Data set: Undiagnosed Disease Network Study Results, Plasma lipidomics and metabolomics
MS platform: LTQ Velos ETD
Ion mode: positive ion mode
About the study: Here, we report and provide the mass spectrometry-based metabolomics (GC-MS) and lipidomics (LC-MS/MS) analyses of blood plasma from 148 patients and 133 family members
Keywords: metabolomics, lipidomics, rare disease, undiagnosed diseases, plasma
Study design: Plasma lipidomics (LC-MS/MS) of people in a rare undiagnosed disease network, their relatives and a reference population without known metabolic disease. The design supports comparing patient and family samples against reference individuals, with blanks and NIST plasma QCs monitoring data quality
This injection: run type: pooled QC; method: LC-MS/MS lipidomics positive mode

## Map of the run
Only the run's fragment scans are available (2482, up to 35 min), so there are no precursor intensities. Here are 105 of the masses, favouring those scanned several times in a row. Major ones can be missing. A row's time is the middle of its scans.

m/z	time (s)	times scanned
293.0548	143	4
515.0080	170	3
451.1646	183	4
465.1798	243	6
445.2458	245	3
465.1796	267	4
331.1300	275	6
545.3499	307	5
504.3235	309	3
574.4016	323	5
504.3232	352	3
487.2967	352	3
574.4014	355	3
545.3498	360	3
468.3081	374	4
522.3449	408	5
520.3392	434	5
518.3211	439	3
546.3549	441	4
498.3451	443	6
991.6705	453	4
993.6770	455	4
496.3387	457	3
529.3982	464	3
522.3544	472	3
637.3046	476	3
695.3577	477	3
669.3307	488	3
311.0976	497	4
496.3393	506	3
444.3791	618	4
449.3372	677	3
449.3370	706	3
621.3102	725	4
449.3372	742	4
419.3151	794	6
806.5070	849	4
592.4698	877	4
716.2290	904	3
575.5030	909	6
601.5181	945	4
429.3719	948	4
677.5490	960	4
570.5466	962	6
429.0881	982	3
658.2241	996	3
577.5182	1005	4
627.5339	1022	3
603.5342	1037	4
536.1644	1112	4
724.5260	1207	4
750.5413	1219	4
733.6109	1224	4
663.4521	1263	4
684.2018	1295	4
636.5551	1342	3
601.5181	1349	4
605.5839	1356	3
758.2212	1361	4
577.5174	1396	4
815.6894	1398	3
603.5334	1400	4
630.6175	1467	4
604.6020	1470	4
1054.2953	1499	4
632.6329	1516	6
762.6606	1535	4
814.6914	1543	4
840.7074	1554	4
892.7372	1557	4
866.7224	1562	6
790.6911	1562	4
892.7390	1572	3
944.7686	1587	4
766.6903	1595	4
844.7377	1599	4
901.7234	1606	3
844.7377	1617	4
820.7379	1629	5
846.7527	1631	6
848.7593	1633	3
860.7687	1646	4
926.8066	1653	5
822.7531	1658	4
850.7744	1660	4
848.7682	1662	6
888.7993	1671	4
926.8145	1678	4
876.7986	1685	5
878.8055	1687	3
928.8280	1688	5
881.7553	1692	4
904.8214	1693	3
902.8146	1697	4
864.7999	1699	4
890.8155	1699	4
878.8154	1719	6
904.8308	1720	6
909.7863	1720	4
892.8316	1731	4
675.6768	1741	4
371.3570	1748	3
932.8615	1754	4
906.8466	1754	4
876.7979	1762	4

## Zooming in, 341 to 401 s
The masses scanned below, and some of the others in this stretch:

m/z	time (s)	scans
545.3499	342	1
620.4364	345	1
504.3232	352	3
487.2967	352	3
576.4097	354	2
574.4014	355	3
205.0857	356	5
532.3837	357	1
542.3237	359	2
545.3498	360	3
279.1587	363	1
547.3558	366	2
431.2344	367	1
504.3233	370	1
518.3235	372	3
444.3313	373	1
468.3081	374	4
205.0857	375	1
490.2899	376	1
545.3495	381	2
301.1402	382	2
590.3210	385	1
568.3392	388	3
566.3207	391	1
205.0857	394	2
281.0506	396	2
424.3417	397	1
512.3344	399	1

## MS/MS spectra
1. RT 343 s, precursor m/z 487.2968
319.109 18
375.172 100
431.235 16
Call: Tentatively CC(C)(C)c1cc2c(c(C(C)(C)C)c1)OP(=O)(O)Oc1c(cc(C(C)(C)C)cc1C(C)(C)C)C2 (C29H43O4P, [M+H]+). Estimated probability 0.54. Class: Organic phosphoric acids and derivatives.
Peak assignments:
- 431.235 = C25H36O4P+ (loss of C4H8)
- 375.172 = C21H28O4P+
- 319.109 = C17H20O4P+
Candidates for C29H43O4P [M+H]+, with the chance of each:
- CC(C)(C)c1cc2c(c(C(C)(C)C)c1)OP(=O)(O)Oc1c(cc(C(C)(C)C)cc1C(C)(C)C)C2: 54%
- CC(C)(C)c1ccc2c(C(C)(C)C)c1Cc1c(C(C)(C)C)ccc(c1C(C)(C)C)OP(=O)(O)O2: 4%
- COP1(=O)Oc2c(cc(C(C)(C)C)cc2C(C)(C)C)-c2cc(C(C)(C)C)cc(C(C)(C)C)c2O1: 4%
- CC(C)(C)c1cc2c(c(C(C)(C)C)c1)Cc1c(cc(C(C)(C)C)cc1C(C)(C)C)OP(=O)(O)O2: 4%
- other: 34%

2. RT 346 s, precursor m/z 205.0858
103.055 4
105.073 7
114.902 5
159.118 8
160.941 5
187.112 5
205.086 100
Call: Ion formula probably C12H13O3+. This scan alone may not settle the call.

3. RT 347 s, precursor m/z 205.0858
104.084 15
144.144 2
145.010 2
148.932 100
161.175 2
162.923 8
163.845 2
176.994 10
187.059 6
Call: Ion formula probably C12H13O3+. This scan alone may not settle the call. Some main peaks are unassigned, so the spectrum may be mixed.

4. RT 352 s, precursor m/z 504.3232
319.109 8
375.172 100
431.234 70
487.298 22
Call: Appears at about the same time as scan 1, and together they fit one molecule, C29H43O4P, as [M+H]+ there and [M+NH4]+ here. That would make the ion C29H47NO4P+.
Peak assignments:
- 487.298 = C29H44O4P+ (loss of NH3)
- 431.234 = C25H36O4P+ (loss of C4H11N)
- 375.172 = C21H28O4P+
- 319.109 = C17H20O4P+
Candidates for C29H43O4P [M+NH4]+, with the chance of each:
- CC(C)(C)c1cc2c(c(C(C)(C)C)c1)OP(=O)(O)Oc1c(cc(C(C)(C)C)cc1C(C)(C)C)C2: 47%
- other: 53%

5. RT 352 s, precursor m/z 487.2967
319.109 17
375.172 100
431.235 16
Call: Tentatively CC(C)(C)c1cc2c(c(C(C)(C)C)c1)OP(=O)(O)Oc1c(cc(C(C)(C)C)cc1C(C)(C)C)C2 (C29H43O4P, [M+H]+). Estimated probability 0.53.
Peak assignments:
- 431.235 = C25H36O4P+ (loss of C4H8)
- 375.172 = C21H28O4P+
- 319.109 = C17H20O4P+
Candidates for C29H43O4P [M+H]+, with the chance of each:
- CC(C)(C)c1cc2c(c(C(C)(C)C)c1)OP(=O)(O)Oc1c(cc(C(C)(C)C)cc1C(C)(C)C)C2: 53%
- CC(C)(C)c1ccc2c(C(C)(C)C)c1Cc1c(C(C)(C)C)ccc(c1C(C)(C)C)OP(=O)(O)O2: 4%
- COP1(=O)Oc2c(cc(C(C)(C)C)cc2C(C)(C)C)-c2cc(C(C)(C)C)cc(C(C)(C)C)c2O1: 4%
- CC(C)(C)c1cc2c(c(C(C)(C)C)c1)Cc1c(cc(C(C)(C)C)cc1C(C)(C)C)OP(=O)(O)O2: 4%
- other: 35%

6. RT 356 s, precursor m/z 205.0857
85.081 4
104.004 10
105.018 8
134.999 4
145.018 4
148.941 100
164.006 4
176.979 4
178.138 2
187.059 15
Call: Ion formula probably C12H13O3+. This scan alone may not settle the call. Some main peaks are unassigned, so the spectrum may be mixed.

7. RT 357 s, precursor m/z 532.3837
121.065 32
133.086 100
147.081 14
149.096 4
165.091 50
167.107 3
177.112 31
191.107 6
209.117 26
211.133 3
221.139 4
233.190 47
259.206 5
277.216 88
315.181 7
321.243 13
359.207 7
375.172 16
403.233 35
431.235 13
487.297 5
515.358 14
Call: Likely CC(C)(C)CC(C)(C)c1ccc(OCCOCCOCCOCCOCCOCCOCCO)cc1 (C28H50O8, [M+NH4]+). Estimated probability 0.73. Class: Benzene and substituted derivatives.
Peak assignments:
- 515.358 = C28H51O8+ (loss of NH3)
- 403.233 = C20H35O8+ from *c1ccc(OCCOCCOCCOCCOCCOCCOCCO)cc1
- 359.207 = C18H31O7+
- 315.181 = C16H27O6+
- 277.216 = C18H29O2+ from *CCOCCOc1ccc(C(C)(C)CC(C)(C)C)cc1
- 259.206 = C18H27O+
- 233.190 = C16H25O+ from *CCOc1ccc(C(C)(C)CC(C)(C)C)cc1
- 209.117 = C12H17O3+
- 191.107 = C12H15O2+
- 165.091 = C10H13O2+
- 147.081 = C10H11O+
- 121.065 = C8H9O+
Candidates for C28H50O8 [M+NH4]+, with the chance of each:
- CC(C)(C)CC(C)(C)c1ccc(OCCOCCOCCOCCOCCOCCOCCO)cc1: 73%
- other: 27%

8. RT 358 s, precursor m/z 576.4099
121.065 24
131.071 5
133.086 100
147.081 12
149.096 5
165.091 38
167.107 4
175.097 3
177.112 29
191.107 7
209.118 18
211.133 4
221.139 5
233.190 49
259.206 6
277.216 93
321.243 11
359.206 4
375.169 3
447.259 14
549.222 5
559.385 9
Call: Tentatively Anapoe-X-114, CC(C)(C)CC(C)(C)c1ccc(OCCOCCOCCOCCOCCOCCOCCOCCO)cc1 (C30H54O9, [M+NH4]+). Estimated probability 0.61. Class: Benzene and substituted derivatives.
Peak assignments:
- 559.385 = C30H55O9+ (loss of NH3)
- 447.259 = C22H39O9+
- 277.216 = C18H29O2+
- 259.206 = C18H27O+
- 233.190 = C16H25O+
- 221.139 = C10H21O5+
- 211.133 = C12H19O3+
- 209.118 = C12H17O3+
- 191.107 = C12H15O2+
- 177.112 = C8H17O4+
- 165.091 = C10H13O2+
- 149.096 = C10H13O+
- 147.081 = C10H11O+
- 133.086 = C6H13O3+
- 131.071 = C6H11O3+
- 121.065 = C8H9O+
Candidates for C30H54O9 [M+NH4]+, with the chance of each:
- Anapoe-X-114, CC(C)(C)CC(C)(C)c1ccc(OCCOCCOCCOCCOCCOCCOCCOCCO)cc1: 61%
- other: 39%

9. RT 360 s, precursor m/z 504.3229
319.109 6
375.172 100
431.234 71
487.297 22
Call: This mass peaks at the same time as that of scan 1, and together they fit one molecule, C29H43O4P, as [M+H]+ there and [M+NH4]+ here. The ion is then C29H47NO4P+.
Peak assignments:
- 487.297 = C29H44O4P+ (loss of NH3)
- 431.234 = C25H36O4P+ (loss of C4H11N)
- 375.172 = C21H28O4P+
- 319.109 = C17H20O4P+
Candidates for C29H43O4P [M+NH4]+, with the chance of each:
- CC(C)(C)c1cc2c(c(C(C)(C)C)c1)OP(=O)(O)Oc1c(cc(C(C)(C)C)cc1C(C)(C)C)C2: 47%
- other: 53%

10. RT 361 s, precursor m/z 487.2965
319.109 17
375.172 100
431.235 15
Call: Tentatively CC(C)(C)c1cc2c(c(C(C)(C)C)c1)OP(=O)(O)Oc1c(cc(C(C)(C)C)cc1C(C)(C)C)C2 (C29H43O4P, [M+H]+). Estimated probability 0.54. Class: Organic phosphoric acids and derivatives.
Peak assignments:
- 431.235 = C25H36O4P+ (loss of C4H8)
- 375.172 = C21H28O4P+
- 319.109 = C17H20O4P+
Candidates for C29H43O4P [M+H]+, with the chance of each:
- CC(C)(C)c1cc2c(c(C(C)(C)C)c1)OP(=O)(O)Oc1c(cc(C(C)(C)C)cc1C(C)(C)C)C2: 54%
- CC(C)(C)c1ccc2c(C(C)(C)C)c1Cc1c(C(C)(C)C)ccc(c1C(C)(C)C)OP(=O)(O)O2: 4%
- COP1(=O)Oc2c(cc(C(C)(C)C)cc2C(C)(C)C)-c2cc(C(C)(C)C)cc(C(C)(C)C)c2O1: 4%
- CC(C)(C)c1cc2c(c(C(C)(C)C)c1)Cc1c(cc(C(C)(C)C)cc1C(C)(C)C)OP(=O)(O)O2: 4%
- other: 34%

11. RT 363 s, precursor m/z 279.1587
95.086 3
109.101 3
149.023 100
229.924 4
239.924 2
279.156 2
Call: C16H23O4+; most likely C16H22O4 as [M+H]+. No structure assigned. Estimated probability 0.92. Class: Benzene and substituted derivatives.
Peak assignments:
- 279.156 = C16H23O4+ precursor
- 149.023 = C8H5O3+

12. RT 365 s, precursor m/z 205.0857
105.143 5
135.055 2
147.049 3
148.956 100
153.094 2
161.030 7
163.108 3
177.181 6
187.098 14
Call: Ion formula probably C12H13O3+. This scan alone may not settle the call. Some main peaks are unassigned, so the spectrum may be mixed.

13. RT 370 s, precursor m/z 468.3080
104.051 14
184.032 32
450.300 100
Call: Ion formula C22H47NO7P+; adduct and structure open. This scan alone may not settle the call.

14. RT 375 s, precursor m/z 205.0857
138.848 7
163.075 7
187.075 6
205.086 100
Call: C12H13O3+; most likely C12H12O3 as [M+H]+. No structure assigned. Estimated probability 0.79.
Peak assignments:
- 205.086 = C12H13O3+ precursor
- 187.075 = C12H11O2+ (loss of H2O)
- 163.075 = C10H11O2+ (loss of C2H2O)
Candidates for C12H12O3 [M+H]+, with the chance of each:
- Heptacyclosordarianone, CC(=O)C1=CCc2cccc(O)c2CO1: 6%
- 3-[(4-hydroxyphenyl)methylidene]pentane-2,4-dione, CC(=O)C(=Cc1ccc(O)cc1)C(C)=O: 5%
- other: 89%

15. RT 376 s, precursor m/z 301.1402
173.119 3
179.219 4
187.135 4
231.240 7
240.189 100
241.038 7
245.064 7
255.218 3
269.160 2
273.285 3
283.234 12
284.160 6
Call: Ion formula probably C16H22NaO4+. Another ion of the same compound would help confirm this. Some main peaks are unassigned, so the spectrum may be mixed.

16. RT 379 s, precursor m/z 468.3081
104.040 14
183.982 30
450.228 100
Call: Ion formula C22H47NO7P+; adduct and structure open. This scan alone may not settle the call. Some main peaks are unassigned, so the spectrum may be mixed.

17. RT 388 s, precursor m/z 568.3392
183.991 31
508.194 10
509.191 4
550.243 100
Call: Ion formula C30H51NO7P+; adduct and structure open. This scan alone may not settle the call. Some main peaks are unassigned, so the spectrum may be mixed.

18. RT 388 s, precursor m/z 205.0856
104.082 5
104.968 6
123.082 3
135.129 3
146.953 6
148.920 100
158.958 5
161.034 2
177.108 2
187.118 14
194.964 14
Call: Ion formula probably C12H13O3+. This scan alone may not settle the call. Some main peaks are unassigned, so the spectrum may be mixed.

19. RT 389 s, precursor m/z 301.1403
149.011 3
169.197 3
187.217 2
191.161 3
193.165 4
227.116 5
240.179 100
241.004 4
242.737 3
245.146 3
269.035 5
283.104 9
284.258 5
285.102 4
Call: Ion formula C16H22NaO4+; adduct and structure open. Another ion of the same compound would help confirm this. Some main peaks are unassigned, so the spectrum may be mixed.

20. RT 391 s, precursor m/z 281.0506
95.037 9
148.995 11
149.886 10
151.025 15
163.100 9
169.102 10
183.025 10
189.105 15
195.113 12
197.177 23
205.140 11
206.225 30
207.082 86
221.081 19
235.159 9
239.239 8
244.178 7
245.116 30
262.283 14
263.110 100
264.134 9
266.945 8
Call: No annotation.

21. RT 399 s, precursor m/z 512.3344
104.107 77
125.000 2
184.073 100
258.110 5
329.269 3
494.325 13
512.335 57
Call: Tentatively the lipid LPC 16:0;O (C24H50NO8P, [M+H]+). Estimated probability 0.97.
Peak assignments:
- 512.335 = C24H51NO8P+ precursor
- 494.325 = C24H49NO7P+ (loss of H2O)
- 258.110 = C8H21NO6P+
- 184.073 = C5H15NO4P+
- 104.107 = C5H14NO+

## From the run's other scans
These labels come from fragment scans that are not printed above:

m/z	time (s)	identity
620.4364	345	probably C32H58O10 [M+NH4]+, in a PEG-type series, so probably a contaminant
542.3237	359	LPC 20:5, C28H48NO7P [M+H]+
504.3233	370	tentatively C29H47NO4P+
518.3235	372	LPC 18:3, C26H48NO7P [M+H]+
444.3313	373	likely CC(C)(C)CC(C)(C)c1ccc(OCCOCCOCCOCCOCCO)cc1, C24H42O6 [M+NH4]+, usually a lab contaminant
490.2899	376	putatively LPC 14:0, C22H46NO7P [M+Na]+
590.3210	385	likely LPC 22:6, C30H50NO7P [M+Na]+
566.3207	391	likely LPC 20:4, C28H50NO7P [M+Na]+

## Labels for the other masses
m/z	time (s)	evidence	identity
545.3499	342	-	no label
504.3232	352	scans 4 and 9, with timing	probably [M+NH4]+ of the molecule that gives 487.2967 (C29H43O4P), usually a lab contaminant
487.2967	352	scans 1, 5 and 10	tentatively CC(C)(C)c1cc2c(c(C(C)(C)C)c1)OP(=O)(O)Oc1c(cc(C(C)(C)C)cc1C(C)(C)C)C2, C29H43O4P [M+H]+, usually a lab contaminant
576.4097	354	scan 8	tentatively Anapoe-X-114, C30H54O9 [M+NH4]+, usually a lab contaminant
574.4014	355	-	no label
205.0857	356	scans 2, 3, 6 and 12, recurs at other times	tentatively C12H13O3+ (perhaps background, or a peak's tail)
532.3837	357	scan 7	likely CC(C)(C)CC(C)(C)c1ccc(OCCOCCOCCOCCOCCOCCOCCO)cc1, C28H50O8 [M+NH4]+, usually a lab contaminant
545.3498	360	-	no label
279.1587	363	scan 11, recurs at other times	probably C16H22O4 [M+H]+ (perhaps background, or a peak's tail)
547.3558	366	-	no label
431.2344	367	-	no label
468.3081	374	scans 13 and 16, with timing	probably [M+H]+ of the molecule that gives 490.2899 (putatively LPC 14:0)
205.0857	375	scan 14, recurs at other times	probably C12H12O3 [M+H]+ (perhaps background, or a peak's tail)
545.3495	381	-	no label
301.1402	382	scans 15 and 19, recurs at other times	tentatively C16H22NaO4+ (the spectrum may be mixed) (perhaps background, or a peak's tail)
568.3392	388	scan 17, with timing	probably [M+H]+ of the molecule that gives 590.3210 (likely LPC 22:6)
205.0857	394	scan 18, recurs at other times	tentatively C12H13O3+ (the spectrum may be mixed) (perhaps background, or a peak's tail)
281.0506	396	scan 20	no label
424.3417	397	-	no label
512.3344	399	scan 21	tentatively LPC 16:0;O, C24H50NO8P [M+H]+

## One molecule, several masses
- At 352 s, 2 masses probably come from one molecule, tentatively CC(C)(C)c1cc2c(c(C(C)(C)C)c1)OP(=O)(O)Oc1c(cc(C(C)(C)C)cc1C(C)(C)C)C2 (C29H43O4P), usually a lab contaminant: 487.2967 [M+H]+ and 504.3232 [M+NH4]+.
- At 376 s, 2 masses probably come from one molecule, putatively LPC 14:0 (C22H46NO7P): 490.2899 [M+Na]+ and 468.3081 [M+H]+.
- At 385 s, 2 masses probably come from one molecule, likely LPC 22:6 (C30H50NO7P): 590.3210 [M+Na]+ and 568.3392 [M+H]+.